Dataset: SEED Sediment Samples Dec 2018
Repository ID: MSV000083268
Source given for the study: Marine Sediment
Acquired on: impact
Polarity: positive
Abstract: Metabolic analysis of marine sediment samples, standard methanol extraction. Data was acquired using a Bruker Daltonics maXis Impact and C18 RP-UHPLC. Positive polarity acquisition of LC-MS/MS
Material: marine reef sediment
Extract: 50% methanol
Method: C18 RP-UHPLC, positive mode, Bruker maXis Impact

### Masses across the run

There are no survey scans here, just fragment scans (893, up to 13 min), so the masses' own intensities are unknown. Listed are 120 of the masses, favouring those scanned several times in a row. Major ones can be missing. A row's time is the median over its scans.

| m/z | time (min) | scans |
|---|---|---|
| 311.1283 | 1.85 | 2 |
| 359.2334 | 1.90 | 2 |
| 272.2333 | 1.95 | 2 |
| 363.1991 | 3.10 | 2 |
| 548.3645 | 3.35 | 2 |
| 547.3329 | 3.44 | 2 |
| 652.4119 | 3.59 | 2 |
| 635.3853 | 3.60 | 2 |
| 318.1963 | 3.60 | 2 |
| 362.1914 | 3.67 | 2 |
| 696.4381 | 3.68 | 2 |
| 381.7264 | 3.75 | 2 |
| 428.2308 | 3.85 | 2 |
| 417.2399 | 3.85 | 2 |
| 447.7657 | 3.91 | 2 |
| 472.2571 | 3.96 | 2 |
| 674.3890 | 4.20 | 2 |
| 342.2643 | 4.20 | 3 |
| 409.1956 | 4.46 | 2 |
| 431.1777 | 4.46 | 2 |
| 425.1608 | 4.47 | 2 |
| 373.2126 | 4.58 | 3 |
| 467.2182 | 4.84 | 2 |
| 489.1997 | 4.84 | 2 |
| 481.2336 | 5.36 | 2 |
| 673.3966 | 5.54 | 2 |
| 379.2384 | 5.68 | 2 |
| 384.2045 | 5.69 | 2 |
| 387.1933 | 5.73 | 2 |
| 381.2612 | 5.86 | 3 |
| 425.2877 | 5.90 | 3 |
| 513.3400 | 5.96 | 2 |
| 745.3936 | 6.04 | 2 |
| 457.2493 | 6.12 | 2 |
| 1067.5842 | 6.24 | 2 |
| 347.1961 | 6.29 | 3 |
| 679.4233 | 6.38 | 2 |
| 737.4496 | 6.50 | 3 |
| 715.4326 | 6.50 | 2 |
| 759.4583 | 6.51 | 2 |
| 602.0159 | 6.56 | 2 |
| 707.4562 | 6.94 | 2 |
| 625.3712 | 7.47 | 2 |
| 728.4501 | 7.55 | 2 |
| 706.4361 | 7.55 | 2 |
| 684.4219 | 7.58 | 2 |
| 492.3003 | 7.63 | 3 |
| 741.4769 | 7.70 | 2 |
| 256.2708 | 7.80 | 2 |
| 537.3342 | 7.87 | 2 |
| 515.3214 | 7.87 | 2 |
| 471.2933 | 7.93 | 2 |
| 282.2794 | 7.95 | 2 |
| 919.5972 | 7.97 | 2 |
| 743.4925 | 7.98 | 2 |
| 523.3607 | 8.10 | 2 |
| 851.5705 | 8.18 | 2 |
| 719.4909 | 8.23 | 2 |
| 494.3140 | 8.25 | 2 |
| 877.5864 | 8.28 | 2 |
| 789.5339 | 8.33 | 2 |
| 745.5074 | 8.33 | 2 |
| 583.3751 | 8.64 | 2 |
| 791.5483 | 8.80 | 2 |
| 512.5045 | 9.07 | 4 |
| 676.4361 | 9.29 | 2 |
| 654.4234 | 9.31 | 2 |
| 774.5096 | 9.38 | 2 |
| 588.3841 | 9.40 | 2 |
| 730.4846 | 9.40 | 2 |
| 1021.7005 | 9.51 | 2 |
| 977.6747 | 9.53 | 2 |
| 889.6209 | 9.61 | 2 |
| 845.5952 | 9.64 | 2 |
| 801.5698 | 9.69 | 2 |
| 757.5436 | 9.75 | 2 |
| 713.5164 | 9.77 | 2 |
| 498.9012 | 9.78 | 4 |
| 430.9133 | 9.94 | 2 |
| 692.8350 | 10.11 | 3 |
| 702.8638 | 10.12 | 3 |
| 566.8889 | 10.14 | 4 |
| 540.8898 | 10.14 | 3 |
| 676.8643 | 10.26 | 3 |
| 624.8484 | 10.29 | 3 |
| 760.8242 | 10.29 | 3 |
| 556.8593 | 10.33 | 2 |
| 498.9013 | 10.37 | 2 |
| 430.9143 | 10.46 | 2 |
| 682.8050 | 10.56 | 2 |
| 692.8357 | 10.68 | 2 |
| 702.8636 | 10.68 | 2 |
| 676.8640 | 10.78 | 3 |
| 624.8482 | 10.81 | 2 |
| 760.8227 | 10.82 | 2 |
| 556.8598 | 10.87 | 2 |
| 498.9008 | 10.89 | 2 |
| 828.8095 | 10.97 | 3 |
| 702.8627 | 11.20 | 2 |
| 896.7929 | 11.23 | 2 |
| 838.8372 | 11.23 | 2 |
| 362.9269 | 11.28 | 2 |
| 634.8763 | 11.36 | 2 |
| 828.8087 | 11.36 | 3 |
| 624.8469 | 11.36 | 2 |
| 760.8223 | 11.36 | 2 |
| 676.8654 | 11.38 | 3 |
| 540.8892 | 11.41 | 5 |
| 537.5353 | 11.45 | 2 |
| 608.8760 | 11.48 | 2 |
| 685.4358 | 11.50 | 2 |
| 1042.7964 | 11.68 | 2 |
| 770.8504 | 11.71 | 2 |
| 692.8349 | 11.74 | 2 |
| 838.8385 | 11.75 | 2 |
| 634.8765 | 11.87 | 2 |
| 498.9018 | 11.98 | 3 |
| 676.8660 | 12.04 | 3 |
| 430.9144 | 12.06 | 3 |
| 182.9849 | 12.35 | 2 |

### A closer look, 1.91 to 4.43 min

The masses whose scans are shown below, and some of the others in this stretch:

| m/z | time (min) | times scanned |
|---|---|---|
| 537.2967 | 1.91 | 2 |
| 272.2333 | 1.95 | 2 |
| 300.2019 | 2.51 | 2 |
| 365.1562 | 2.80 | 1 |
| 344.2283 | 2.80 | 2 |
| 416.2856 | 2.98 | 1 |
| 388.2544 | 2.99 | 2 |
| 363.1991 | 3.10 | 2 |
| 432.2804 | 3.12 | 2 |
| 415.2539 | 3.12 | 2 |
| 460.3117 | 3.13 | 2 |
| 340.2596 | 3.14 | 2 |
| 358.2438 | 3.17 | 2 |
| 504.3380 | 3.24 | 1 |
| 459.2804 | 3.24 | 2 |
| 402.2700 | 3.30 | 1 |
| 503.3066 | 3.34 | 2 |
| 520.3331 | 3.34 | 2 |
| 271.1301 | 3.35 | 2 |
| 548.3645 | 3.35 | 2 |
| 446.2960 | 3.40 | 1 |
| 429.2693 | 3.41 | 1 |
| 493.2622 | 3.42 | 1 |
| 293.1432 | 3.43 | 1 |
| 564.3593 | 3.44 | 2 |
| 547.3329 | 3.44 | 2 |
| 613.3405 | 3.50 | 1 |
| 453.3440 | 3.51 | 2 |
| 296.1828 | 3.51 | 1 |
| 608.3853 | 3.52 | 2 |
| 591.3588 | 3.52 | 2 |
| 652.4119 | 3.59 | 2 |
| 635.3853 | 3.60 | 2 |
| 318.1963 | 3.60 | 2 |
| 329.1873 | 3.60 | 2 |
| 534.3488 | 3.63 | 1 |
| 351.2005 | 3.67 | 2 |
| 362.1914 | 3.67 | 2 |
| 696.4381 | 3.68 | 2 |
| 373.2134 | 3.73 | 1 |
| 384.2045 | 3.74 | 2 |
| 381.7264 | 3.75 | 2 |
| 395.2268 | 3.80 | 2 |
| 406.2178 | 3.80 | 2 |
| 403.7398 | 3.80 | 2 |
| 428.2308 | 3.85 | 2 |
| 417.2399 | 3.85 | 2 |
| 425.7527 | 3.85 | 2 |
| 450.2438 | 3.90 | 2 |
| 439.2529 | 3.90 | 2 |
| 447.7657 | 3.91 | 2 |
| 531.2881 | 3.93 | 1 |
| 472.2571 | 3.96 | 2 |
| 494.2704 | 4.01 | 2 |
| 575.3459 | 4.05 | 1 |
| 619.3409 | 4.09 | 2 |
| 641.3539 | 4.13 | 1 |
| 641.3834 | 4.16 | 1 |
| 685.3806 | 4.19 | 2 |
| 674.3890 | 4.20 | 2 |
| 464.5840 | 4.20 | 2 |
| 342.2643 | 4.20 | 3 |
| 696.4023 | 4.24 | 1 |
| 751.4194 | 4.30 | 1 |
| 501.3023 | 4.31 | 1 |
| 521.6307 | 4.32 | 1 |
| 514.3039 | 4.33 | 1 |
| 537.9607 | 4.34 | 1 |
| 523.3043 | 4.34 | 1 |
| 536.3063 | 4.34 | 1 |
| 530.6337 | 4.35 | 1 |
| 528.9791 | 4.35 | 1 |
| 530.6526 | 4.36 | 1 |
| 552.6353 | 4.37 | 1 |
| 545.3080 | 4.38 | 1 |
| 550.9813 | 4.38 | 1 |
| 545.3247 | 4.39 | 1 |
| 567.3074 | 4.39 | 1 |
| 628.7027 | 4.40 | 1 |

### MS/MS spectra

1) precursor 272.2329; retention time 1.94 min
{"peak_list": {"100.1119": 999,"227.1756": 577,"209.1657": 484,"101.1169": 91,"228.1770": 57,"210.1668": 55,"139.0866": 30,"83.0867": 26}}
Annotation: Losses from the precursor: C2H7N to 227.1756. Low-mass fragments fit 100.1119 C6H14N+.

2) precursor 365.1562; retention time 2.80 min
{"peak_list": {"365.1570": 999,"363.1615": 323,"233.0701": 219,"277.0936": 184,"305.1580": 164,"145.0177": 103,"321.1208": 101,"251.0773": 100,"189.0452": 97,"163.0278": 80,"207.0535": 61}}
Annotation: Best ion formula, uncertain: C14H30KO8+. Another ion of the same compound would help confirm this.

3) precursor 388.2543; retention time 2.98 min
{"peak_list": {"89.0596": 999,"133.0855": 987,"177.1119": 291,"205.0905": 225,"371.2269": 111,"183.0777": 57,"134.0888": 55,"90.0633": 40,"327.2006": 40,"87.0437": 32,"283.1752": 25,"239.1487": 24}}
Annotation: [M+NH4]+ of C16H34O9, probably Octaethylene glycol, OCCOCCOCCOCCOCCOCCOCCOCCO. (p = 0.87).
Peaks: 371.2269 C16H35O9+ (NH3 lost) | 177.1119 C8H17O4+ | 133.0855 C6H13O3+ | 89.0596 C4H9O2+
Possible structures for C16H34O9 [M+NH4]+ (probability): 0.87 Octaethylene glycol, OCCOCCOCCOCCOCCOCCOCCOCCO | 0.13 none of these

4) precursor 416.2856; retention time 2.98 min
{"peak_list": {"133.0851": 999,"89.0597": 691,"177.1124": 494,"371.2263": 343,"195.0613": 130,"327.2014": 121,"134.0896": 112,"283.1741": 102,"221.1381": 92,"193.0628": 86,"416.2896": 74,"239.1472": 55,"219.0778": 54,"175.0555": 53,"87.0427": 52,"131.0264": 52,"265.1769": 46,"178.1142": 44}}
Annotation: Likely formula C18H38O9 ([M+NH4]+, ion C18H42NO9+). (p = 0.83). Class: Organooxygen compounds.
Peaks: 416.2896 C18H42NO9+ (precursor) | 371.2263 C16H35O9+ (C2H7N lost) | 327.2014 C14H31O8+ (C4H11NO lost) | 283.1741 C12H27O7+ | 221.1381 C10H21O5+ | 177.1124 C8H17O4+ | 133.0851 C6H13O3+ | 89.0597 C4H9O2+
Possible structures for C18H38O9 [M+NH4]+ (probability): 0.41 3,6,9,12,15,18,21,24-octaoxahexacosan-1-ol, CCOCCOCCOCCOCCOCCOCCOCCOCCO | 0.59 none of these

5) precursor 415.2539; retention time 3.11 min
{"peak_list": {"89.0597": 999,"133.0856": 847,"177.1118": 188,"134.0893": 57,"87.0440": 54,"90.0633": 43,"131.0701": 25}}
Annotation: Level 2: Nonaethylene glycol | C18H38O10 | [M+H]+ | OCCOCCOCCOCCOCCOCCOCCOCCOCCO.
Peaks: 177.1118 C8H17O4+ | 133.0856 C6H13O3+ | 131.0701 C6H11O3+ | 89.0597 C4H9O2+ | 87.0440 C4H7O2+

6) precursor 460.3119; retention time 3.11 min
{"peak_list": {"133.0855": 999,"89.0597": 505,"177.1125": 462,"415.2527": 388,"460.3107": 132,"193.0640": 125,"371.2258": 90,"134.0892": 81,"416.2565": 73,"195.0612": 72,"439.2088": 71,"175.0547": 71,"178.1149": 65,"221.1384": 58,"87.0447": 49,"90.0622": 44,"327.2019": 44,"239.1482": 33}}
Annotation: [M+NH4]+ of C20H42O10; best candidate, uncertain: PEG-10EO, CCOCCOCCOCCOCCOCCOCCOCCOCCOCCO. (p = 0.53).
Peaks: 460.3107 C20H46NO10+ (precursor) | 415.2527 C18H39O10+ (C2H7N lost) | 371.2258 C16H35O9+ (C4H11NO lost) | 327.2019 C14H31O8+ | 221.1384 C10H21O5+ | 177.1125 C8H17O4+ | 133.0855 C6H13O3+ | 89.0597 C4H9O2+ | 87.0447 C4H7O2+
Possible structures for C20H42O10 [M+NH4]+ (probability): 0.53 PEG-10EO, CCOCCOCCOCCOCCOCCOCCOCCOCCOCCO | 0.47 none of these

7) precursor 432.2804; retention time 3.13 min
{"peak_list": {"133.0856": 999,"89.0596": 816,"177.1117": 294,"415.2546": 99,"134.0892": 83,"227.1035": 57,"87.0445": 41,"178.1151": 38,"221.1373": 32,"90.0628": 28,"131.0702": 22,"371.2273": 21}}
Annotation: Appears at about the same time as scan 5, and the two masses fit one molecule, C18H38O10, as [M+H]+ there and [M+NH4]+ here. [M+NH4]+ of C18H38O10, probably Nonaethylene glycol, OCCOCCOCCOCCOCCOCCOCCOCCOCCO. (p = 0.88).
Peaks: 415.2546 C18H39O10+ (NH3 lost) | 177.1117 C8H17O4+ | 133.0856 C6H13O3+ | 89.0596 C4H9O2+ | 87.0445 C4H7O2+
Possible structures for C18H38O10 [M+NH4]+ (probability): 0.88 Nonaethylene glycol, OCCOCCOCCOCCOCCOCCOCCOCCOCCO | 0.12 none of these

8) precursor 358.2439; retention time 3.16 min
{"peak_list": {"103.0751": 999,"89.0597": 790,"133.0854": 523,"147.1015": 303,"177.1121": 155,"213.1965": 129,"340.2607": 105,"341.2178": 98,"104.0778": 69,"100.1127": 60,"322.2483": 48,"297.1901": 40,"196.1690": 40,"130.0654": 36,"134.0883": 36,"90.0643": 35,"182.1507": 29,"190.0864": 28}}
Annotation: [M+NH4]+ of C15H32O8; best candidate, uncertain: COCCOCCOCCOCCOCCOCCOCCO. (p = 0.62). Class: Organooxygen compounds.
Peaks: 341.2178 C15H33O8+ (NH3 lost) | 297.1901 C13H29O7+ (C2H7NO lost) | 177.1121 C8H17O4+ | 147.1015 C7H15O3+ | 133.0854 C6H13O3+ | 103.0751 C5H11O2+ | 89.0597 C4H9O2+
Possible structures for C15H32O8 [M+NH4]+ (probability): 0.62 COCCOCCOCCOCCOCCOCCOCCO | 0.38 none of these

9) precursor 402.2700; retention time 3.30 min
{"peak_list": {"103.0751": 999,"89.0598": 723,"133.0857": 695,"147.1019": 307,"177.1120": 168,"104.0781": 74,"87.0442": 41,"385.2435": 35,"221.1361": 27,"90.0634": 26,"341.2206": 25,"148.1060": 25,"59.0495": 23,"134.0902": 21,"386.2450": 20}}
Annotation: [M+NH4]+ of C17H36O9, probably COCCOCCOCCOCCOCCOCCOCCOCCO. (p = 0.77).
Peaks: 177.1120 C8H17O4+ | 147.1019 C7H15O3+ | 133.0857 C6H13O3+ | 103.0751 C5H11O2+ | 89.0598 C4H9O2+ | 87.0442 C4H7O2+
Possible structures for C17H36O9 [M+NH4]+ (probability): 0.77 COCCOCCOCCOCCOCCOCCOCCOCCO | 0.23 none of these

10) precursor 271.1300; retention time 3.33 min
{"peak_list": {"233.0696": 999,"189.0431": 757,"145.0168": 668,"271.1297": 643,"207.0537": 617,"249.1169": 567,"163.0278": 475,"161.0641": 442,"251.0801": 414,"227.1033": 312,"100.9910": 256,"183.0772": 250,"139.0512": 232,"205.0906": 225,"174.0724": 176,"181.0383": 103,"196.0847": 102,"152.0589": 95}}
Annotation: Probably not a sample metabolite as such: calcium adduct ion, CaC9H24N2O3Na+. (p = 0.55)

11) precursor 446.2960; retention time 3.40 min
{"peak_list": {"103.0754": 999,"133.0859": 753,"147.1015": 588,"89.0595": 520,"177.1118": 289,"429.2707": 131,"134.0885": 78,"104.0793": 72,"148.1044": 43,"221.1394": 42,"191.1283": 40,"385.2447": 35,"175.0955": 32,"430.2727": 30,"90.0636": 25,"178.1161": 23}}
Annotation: [M+NH4]+ of C19H40O10, probably nonaethylene glycol monomethyl ether, COCCOCCOCCOCCOCCOCCOCCOCCOCCO. (p = 0.73). Class: Organooxygen compounds.
Peaks: 177.1118 C8H17O4+ | 147.1015 C7H15O3+ | 133.0859 C6H13O3+ | 103.0754 C5H11O2+ | 89.0595 C4H9O2+
Possible structures for C19H40O10 [M+NH4]+ (probability): 0.73 nonaethylene glycol monomethyl ether, COCCOCCOCCOCCOCCOCCOCCOCCOCCO | 0.27 none of these

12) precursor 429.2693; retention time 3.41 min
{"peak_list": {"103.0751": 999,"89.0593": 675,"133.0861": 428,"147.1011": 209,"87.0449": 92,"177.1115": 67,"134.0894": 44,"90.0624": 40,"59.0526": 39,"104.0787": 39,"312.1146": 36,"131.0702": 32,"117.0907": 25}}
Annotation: Comes out with scan 11, and the two masses fit one molecule, C19H40O10, as [M+NH4]+ there and [M+H]+ here. [M+H]+ of C19H40O10, probably nonaethylene glycol monomethyl ether, COCCOCCOCCOCCOCCOCCOCCOCCOCCO. (p = 0.76). Class: Organooxygen compounds.
Peaks: 177.1115 C8H17O4+ | 147.1011 C7H15O3+ | 133.0861 C6H13O3+ | 103.0751 C5H11O2+ | 89.0593 C4H9O2+ | 87.0449 C4H7O2+
Possible structures for C19H40O10 [M+H]+ (probability): 0.76 nonaethylene glycol monomethyl ether, COCCOCCOCCOCCOCCOCCOCCOCCOCCO | 0.24 none of these

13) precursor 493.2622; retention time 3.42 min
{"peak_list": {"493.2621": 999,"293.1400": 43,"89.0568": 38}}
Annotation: Ion formula C21H42NaO11+; adduct and structure open. Another ion of the same compound would help confirm this.

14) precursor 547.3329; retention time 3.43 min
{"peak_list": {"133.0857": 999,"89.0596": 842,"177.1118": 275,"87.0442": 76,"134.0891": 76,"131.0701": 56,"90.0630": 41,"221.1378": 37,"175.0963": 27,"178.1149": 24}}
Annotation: [M+H]+ of C24H50O13, probably dodecaethylene glycol, OCCOCCOCCOCCOCCOCCOCCOCCOCCOCCOCCOCCO. (p = 0.83).
Peaks: 177.1118 C8H17O4+ | 133.0857 C6H13O3+ | 131.0701 C6H11O3+ | 89.0596 C4H9O2+ | 87.0442 C4H7O2+
Possible structures for C24H50O13 [M+H]+ (probability): 0.83 dodecaethylene glycol, OCCOCCOCCOCCOCCOCCOCCOCCOCCOCCOCCOCCO | 0.17 none of these

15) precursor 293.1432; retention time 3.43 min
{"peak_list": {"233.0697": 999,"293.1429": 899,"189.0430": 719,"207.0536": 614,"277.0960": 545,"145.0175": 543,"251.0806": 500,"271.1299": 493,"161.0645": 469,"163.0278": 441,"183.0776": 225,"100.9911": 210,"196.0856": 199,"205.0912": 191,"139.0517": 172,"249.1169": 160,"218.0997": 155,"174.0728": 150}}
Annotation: Probably not a sample metabolite as such: calcium adduct ion, CaC15H25O3+. (p = 0.55)

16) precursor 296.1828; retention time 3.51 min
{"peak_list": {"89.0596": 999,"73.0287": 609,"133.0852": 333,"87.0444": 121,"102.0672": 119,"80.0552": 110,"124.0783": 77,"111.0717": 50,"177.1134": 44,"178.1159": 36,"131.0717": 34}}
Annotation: Low-mass fragments fit 89.0596 C4H9O2+, 87.0444 C4H7O2+, 73.0287 C3H5O2+. Often a marker: 89.0596 (polyethylene glycol unit); isomers are possible.

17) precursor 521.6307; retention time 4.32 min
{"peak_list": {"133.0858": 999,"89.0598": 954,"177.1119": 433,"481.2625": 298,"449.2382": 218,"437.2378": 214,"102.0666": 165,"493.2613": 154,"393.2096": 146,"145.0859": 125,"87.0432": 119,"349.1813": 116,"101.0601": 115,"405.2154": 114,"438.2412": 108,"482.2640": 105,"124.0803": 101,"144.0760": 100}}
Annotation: Low-mass fragments fit 145.0859 C7H13O3+, 144.0760 C5H10N3O2+, 133.0858 C6H13O3+, 101.0601 C5H9O2+, 89.0598 C4H9O2+. Often a marker: 133.0858 (polyethylene glycol unit), 89.0598 (polyethylene glycol unit); isomers are possible.

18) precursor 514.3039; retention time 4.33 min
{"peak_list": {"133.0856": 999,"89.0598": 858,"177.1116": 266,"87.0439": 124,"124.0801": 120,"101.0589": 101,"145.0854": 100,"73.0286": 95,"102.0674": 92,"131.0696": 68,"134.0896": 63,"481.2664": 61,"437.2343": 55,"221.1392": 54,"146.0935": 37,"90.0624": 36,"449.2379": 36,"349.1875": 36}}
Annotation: Low-mass fragments fit 145.0854 C7H13O3+, 133.0856 C6H13O3+, 89.0598 C4H9O2+, 87.0439 C4H7O2+, 73.0286 C3H5O2+. Often a marker: 133.0856 (polyethylene glycol unit), 89.0598 (polyethylene glycol unit); isomers are possible.

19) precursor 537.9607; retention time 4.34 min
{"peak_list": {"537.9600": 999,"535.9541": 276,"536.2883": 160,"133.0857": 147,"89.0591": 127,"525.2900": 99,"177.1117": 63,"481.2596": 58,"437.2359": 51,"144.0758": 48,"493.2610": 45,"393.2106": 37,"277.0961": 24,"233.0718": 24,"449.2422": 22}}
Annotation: Low-mass fragments fit 133.0857 C6H13O3+, 89.0591 C4H9O2+. Often a marker: 133.0857 (polyethylene glycol unit), 89.0591 (polyethylene glycol unit); isomers are possible.

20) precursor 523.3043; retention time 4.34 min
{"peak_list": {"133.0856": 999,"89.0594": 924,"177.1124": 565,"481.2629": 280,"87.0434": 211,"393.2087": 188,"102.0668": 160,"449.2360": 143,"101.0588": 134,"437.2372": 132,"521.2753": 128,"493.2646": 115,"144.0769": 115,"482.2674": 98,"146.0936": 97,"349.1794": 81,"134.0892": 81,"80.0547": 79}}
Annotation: Low-mass fragments fit 144.0769 C5H10N3O2+, 133.0856 C6H13O3+, 89.0594 C4H9O2+, 87.0434 C4H7O2+. Often a marker: 133.0856 (polyethylene glycol unit), 89.0594 (polyethylene glycol unit); isomers are possible.

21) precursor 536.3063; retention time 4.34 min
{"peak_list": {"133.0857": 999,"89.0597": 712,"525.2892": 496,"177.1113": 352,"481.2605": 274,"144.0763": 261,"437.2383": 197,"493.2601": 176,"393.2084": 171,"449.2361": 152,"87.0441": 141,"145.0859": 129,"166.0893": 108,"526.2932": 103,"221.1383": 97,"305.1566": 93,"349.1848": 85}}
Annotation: Low-mass fragments fit 145.0859 C7H13O3+, 144.0763 C5H10N3O2+, 133.0857 C6H13O3+, 89.0597 C4H9O2+, 87.0441 C4H7O2+. Often a marker: 133.0857 (polyethylene glycol unit), 89.0597 (polyethylene glycol unit); isomers are possible.

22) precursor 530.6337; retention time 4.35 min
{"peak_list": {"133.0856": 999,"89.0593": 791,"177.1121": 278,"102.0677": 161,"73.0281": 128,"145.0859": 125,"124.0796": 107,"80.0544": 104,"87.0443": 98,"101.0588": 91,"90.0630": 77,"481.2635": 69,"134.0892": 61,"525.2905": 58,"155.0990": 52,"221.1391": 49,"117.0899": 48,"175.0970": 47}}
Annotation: Low-mass fragments fit 145.0859 C7H13O3+, 133.0856 C6H13O3+, 89.0593 C4H9O2+, 87.0443 C4H7O2+, 73.0281 C3H5O2+. Often a marker: 133.0856 (polyethylene glycol unit), 89.0593 (polyethylene glycol unit); isomers are possible.

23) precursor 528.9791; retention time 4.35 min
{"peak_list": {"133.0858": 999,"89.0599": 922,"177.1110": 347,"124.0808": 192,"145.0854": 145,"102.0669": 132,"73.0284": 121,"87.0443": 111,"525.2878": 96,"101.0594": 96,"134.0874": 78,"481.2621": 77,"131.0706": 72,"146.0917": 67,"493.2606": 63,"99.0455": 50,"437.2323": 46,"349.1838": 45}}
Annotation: Low-mass fragments fit 145.0854 C7H13O3+, 133.0858 C6H13O3+, 131.0706 C6H11O3+, 101.0594 C5H9O2+, 89.0599 C4H9O2+, 87.0443 C4H7O2+, 73.0284 C3H5O2+. Often a marker: 133.0858 (polyethylene glycol unit), 89.0599 (polyethylene glycol unit); isomers are possible.

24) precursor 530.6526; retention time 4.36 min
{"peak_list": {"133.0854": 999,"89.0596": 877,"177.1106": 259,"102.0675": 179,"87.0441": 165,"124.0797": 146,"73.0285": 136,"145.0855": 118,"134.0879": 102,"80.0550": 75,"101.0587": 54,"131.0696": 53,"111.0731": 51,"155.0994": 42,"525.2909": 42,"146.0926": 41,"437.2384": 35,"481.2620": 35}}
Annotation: Low-mass fragments fit 145.0855 C7H13O3+, 133.0854 C6H13O3+, 89.0596 C4H9O2+, 87.0441 C4H7O2+, 73.0285 C3H5O2+. Often a marker: 133.0854 (polyethylene glycol unit), 89.0596 (polyethylene glycol unit); isomers are possible.

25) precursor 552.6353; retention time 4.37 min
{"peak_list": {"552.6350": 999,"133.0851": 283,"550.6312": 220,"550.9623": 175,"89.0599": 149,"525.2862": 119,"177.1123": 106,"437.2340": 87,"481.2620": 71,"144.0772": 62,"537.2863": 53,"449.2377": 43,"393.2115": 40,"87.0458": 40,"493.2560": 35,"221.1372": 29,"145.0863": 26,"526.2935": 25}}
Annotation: Low-mass fragments fit 145.0863 C7H13O3+, 89.0599 C4H9O2+. Often a marker: 89.0599 (polyethylene glycol unit); isomers are possible.

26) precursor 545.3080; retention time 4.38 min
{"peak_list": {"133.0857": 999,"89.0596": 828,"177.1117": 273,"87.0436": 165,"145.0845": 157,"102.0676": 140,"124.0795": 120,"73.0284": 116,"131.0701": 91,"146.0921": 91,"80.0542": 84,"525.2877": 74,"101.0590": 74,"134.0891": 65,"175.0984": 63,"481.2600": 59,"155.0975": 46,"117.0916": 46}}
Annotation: Low-mass fragments fit 146.0921 C5H12N3O2+, 133.0857 C6H13O3+, 131.0701 C6H11O3+, 89.0596 C4H9O2+, 87.0436 C4H7O2+, 73.0284 C3H5O2+. Often a marker: 133.0857 (polyethylene glycol unit), 89.0596 (polyethylene glycol unit); isomers are possible.

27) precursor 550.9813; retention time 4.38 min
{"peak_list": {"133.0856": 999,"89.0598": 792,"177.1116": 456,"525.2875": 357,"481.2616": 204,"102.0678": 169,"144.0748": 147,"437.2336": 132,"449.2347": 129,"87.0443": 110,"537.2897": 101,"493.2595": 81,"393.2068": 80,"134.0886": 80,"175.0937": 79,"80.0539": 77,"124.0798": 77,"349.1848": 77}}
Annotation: Low-mass fragments fit 133.0856 C6H13O3+, 89.0598 C4H9O2+, 87.0443 C4H7O2+. Often a marker: 133.0856 (polyethylene glycol unit), 89.0598 (polyethylene glycol unit); isomers are possible.

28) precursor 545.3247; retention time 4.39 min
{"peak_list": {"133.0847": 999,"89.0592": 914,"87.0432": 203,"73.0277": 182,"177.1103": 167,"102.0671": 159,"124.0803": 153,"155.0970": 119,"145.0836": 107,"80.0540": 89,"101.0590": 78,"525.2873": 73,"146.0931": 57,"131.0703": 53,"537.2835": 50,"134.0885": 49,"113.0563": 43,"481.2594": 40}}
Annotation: Low-mass fragments fit 131.0703 C6H11O3+, 89.0592 C4H9O2+. Often a marker: 89.0592 (polyethylene glycol unit); isomers are possible.

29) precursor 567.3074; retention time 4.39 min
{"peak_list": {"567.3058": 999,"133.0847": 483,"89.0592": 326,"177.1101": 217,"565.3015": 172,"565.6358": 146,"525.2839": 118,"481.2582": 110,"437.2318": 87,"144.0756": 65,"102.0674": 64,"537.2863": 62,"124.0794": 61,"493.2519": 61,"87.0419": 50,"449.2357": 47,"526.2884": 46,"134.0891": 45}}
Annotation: Low-mass fragments fit 89.0592 C4H9O2+. Often a marker: 89.0592 (polyethylene glycol unit); isomers are possible.

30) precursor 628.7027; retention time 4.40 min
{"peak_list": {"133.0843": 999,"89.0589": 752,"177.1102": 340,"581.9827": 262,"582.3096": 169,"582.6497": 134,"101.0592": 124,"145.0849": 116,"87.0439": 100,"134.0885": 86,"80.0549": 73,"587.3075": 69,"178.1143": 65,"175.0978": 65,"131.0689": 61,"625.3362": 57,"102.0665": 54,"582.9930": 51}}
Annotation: Low-mass fragments fit 101.0592 C5H9O2+, 87.0439 C4H7O2+.

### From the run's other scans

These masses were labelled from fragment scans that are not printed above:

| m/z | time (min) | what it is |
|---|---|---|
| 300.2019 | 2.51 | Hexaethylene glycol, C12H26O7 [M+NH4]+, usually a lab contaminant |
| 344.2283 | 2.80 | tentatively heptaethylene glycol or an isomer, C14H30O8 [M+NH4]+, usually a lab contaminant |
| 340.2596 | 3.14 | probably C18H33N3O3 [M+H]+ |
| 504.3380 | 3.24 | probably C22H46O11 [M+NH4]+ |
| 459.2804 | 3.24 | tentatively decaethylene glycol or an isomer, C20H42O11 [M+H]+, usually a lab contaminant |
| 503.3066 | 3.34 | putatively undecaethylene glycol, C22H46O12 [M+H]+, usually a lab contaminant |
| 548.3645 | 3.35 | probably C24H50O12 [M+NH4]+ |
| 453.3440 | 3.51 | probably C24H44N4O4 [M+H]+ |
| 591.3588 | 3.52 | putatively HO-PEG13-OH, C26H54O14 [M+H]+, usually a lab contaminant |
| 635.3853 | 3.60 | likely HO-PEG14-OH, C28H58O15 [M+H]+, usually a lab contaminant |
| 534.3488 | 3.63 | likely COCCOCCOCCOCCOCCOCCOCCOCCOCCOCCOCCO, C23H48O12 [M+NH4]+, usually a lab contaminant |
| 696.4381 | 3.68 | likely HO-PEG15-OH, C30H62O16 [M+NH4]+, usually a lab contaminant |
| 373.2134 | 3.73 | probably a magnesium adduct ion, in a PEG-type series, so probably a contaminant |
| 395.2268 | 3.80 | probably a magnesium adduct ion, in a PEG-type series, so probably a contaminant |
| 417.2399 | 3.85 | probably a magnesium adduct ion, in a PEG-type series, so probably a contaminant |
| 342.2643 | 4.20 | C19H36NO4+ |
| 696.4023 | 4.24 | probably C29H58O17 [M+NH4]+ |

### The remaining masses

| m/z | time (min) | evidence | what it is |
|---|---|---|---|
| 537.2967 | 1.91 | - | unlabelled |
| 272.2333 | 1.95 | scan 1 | unlabelled |
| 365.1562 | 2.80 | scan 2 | tentatively C14H30KO8+ |
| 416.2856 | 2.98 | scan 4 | probably C18H38O9 [M+NH4]+ |
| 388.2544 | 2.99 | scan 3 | likely Octaethylene glycol, C16H34O9 [M+NH4]+, usually a lab contaminant |
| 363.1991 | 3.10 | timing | probably [M+Na]+ of the molecule that gives 358.2438 (tentatively COCCOCCOCCOCCOCCOCCOCCO), usually a lab contaminant |
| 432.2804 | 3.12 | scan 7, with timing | probably [M+NH4]+ of the molecule that gives 415.2539 (putatively Nonaethylene glycol), usually a lab contaminant |
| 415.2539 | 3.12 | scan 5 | putatively Nonaethylene glycol, C18H38O10 [M+H]+, usually a lab contaminant |
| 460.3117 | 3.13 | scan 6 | tentatively PEG-10EO, C20H42O10 [M+NH4]+, usually a lab contaminant |
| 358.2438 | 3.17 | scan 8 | tentatively COCCOCCOCCOCCOCCOCCOCCO, C15H32O8 [M+NH4]+, usually a lab contaminant |
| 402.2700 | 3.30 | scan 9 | likely COCCOCCOCCOCCOCCOCCOCCOCCO, C17H36O9 [M+NH4]+, usually a lab contaminant |
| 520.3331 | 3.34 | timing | probably [M+NH4]+ of the molecule that gives 503.3066 (putatively undecaethylene glycol), usually a lab contaminant |
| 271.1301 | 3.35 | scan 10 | probably a calcium adduct ion, in a PEG-type series, so probably a contaminant |
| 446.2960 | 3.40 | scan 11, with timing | probably [M+NH4]+ of the molecule that gives 429.2693 (likely nonaethylene glycol monomethyl ether), usually a lab contaminant |
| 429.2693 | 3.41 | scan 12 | likely nonaethylene glycol monomethyl ether, C19H40O10 [M+H]+, usually a lab contaminant |
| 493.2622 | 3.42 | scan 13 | probably C21H42NaO11+ |
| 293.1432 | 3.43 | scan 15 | probably a calcium adduct ion, in a PEG-type series, so probably a contaminant |
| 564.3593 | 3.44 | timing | probably [M+NH4]+ of the molecule that gives 547.3329 (likely dodecaethylene glycol), usually a lab contaminant |
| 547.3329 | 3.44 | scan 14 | likely dodecaethylene glycol, C24H50O13 [M+H]+, usually a lab contaminant |
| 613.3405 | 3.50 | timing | probably [M+Na]+ of the molecule that gives 591.3588 (putatively HO-PEG13-OH), usually a lab contaminant |
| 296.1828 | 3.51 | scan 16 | unlabelled |
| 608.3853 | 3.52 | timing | probably [M+NH4]+ of the molecule that gives 591.3588 (putatively HO-PEG13-OH), usually a lab contaminant |
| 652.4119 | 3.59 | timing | probably [M+NH4]+ of the molecule that gives 635.3853 (likely HO-PEG14-OH), usually a lab contaminant |
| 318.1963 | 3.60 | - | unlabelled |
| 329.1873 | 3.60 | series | probably an ethoxylated polymer, in a series 44.026 Da apart in neutral mass |
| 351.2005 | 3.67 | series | probably an ethoxylated polymer, in a series 44.026 Da apart in neutral mass |
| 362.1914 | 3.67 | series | probably an ethoxylated polymer, in a series 44.026 Da apart in neutral mass |
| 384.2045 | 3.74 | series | probably an ethoxylated polymer, in a series 44.026 Da apart in neutral mass |
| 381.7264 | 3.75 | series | probably an ethoxylated polymer, in a series 44.026 Da apart in neutral mass |
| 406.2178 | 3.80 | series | probably an ethoxylated polymer, in a series 44.026 Da apart in neutral mass |
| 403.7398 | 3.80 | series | probably an ethoxylated polymer, in a series 44.026 Da apart in neutral mass |
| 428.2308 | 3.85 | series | probably an ethoxylated polymer, in a series 44.026 Da apart in neutral mass |
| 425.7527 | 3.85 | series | probably an ethoxylated polymer, in a series 44.026 Da apart in neutral mass |
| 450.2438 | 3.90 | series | probably an ethoxylated polymer, in a series 44.026 Da apart in neutral mass |
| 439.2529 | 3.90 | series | probably an ethoxylated polymer, in a series 44.026 Da apart in neutral mass |
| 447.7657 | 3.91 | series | probably an ethoxylated polymer, in a series 44.026 Da apart in neutral mass |
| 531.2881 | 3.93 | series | probably an ethoxylated polymer, in a series 44.026 Da apart in neutral mass |
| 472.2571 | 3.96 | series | probably an ethoxylated polymer, in a series 44.026 Da apart in neutral mass |
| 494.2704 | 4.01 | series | probably an ethoxylated polymer, in a series 44.026 Da apart in neutral mass |
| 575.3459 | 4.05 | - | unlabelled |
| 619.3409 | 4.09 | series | probably an ethoxylated polymer, in a series 44.026 Da apart in neutral mass |
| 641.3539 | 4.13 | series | probably an ethoxylated polymer, in a series 44.026 Da apart in neutral mass |
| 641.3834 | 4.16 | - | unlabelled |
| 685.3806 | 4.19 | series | probably an ethoxylated polymer, in a series 44.026 Da apart in neutral mass |
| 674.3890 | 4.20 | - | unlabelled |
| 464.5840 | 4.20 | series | probably an ethoxylated polymer, in a series 44.026 Da apart in neutral mass |
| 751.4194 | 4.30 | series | probably an ethoxylated polymer, in a series 44.026 Da apart in neutral mass |
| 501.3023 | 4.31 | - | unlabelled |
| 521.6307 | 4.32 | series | probably an ethoxylated polymer, in a series 44.026 Da apart in neutral mass |
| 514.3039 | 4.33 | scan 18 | unlabelled |
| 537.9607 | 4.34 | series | probably an ethoxylated polymer, in a series 44.026 Da apart in neutral mass |
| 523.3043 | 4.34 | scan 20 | unlabelled |
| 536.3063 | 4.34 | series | probably an ethoxylated polymer, in a series 44.026 Da apart in neutral mass |
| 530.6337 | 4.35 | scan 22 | unlabelled |
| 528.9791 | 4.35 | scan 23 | unlabelled |
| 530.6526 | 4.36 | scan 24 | unlabelled |
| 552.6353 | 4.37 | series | probably an ethoxylated polymer, in a series 44.026 Da apart in neutral mass |
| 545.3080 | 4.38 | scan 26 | unlabelled |
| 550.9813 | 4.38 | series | probably an ethoxylated polymer, in a series 44.026 Da apart in neutral mass |
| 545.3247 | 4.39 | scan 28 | unlabelled |
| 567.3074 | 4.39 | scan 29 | unlabelled |
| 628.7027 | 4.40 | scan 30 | unlabelled |

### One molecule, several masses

- At 3.12 min, 2 masses probably come from one molecule, putatively Nonaethylene glycol (C18H38O10), usually a lab contaminant: 415.2539 [M+H]+ and 432.2804 [M+NH4]+.
- At 3.17 min, 2 masses probably come from one molecule, tentatively COCCOCCOCCOCCOCCOCCOCCO (C15H32O8), usually a lab contaminant: 358.2438 [M+NH4]+ and 363.1991 [M+Na]+.
- At 3.34 min, 2 masses probably come from one molecule, putatively undecaethylene glycol (C22H46O12), usually a lab contaminant: 503.3066 [M+H]+ and 520.3331 [M+NH4]+.
- At 3.41 min, 2 masses probably come from one molecule, likely nonaethylene glycol monomethyl ether (C19H40O10), usually a lab contaminant: 429.2693 [M+H]+ and 446.2960 [M+NH4]+.
- At 3.44 min, 2 masses probably come from one molecule, likely dodecaethylene glycol (C24H50O13), usually a lab contaminant: 547.3329 [M+H]+ and 564.3593 [M+NH4]+.
- At 3.52 min, 3 masses probably come from one molecule, putatively HO-PEG13-OH (C26H54O14), usually a lab contaminant: 591.3588 [M+H]+, 613.3405 [M+Na]+ and 608.3853 [M+NH4]+.
- At 3.60 min, 2 masses probably come from one molecule, likely HO-PEG14-OH (C28H58O15), usually a lab contaminant: 635.3853 [M+H]+ and 652.4119 [M+NH4]+.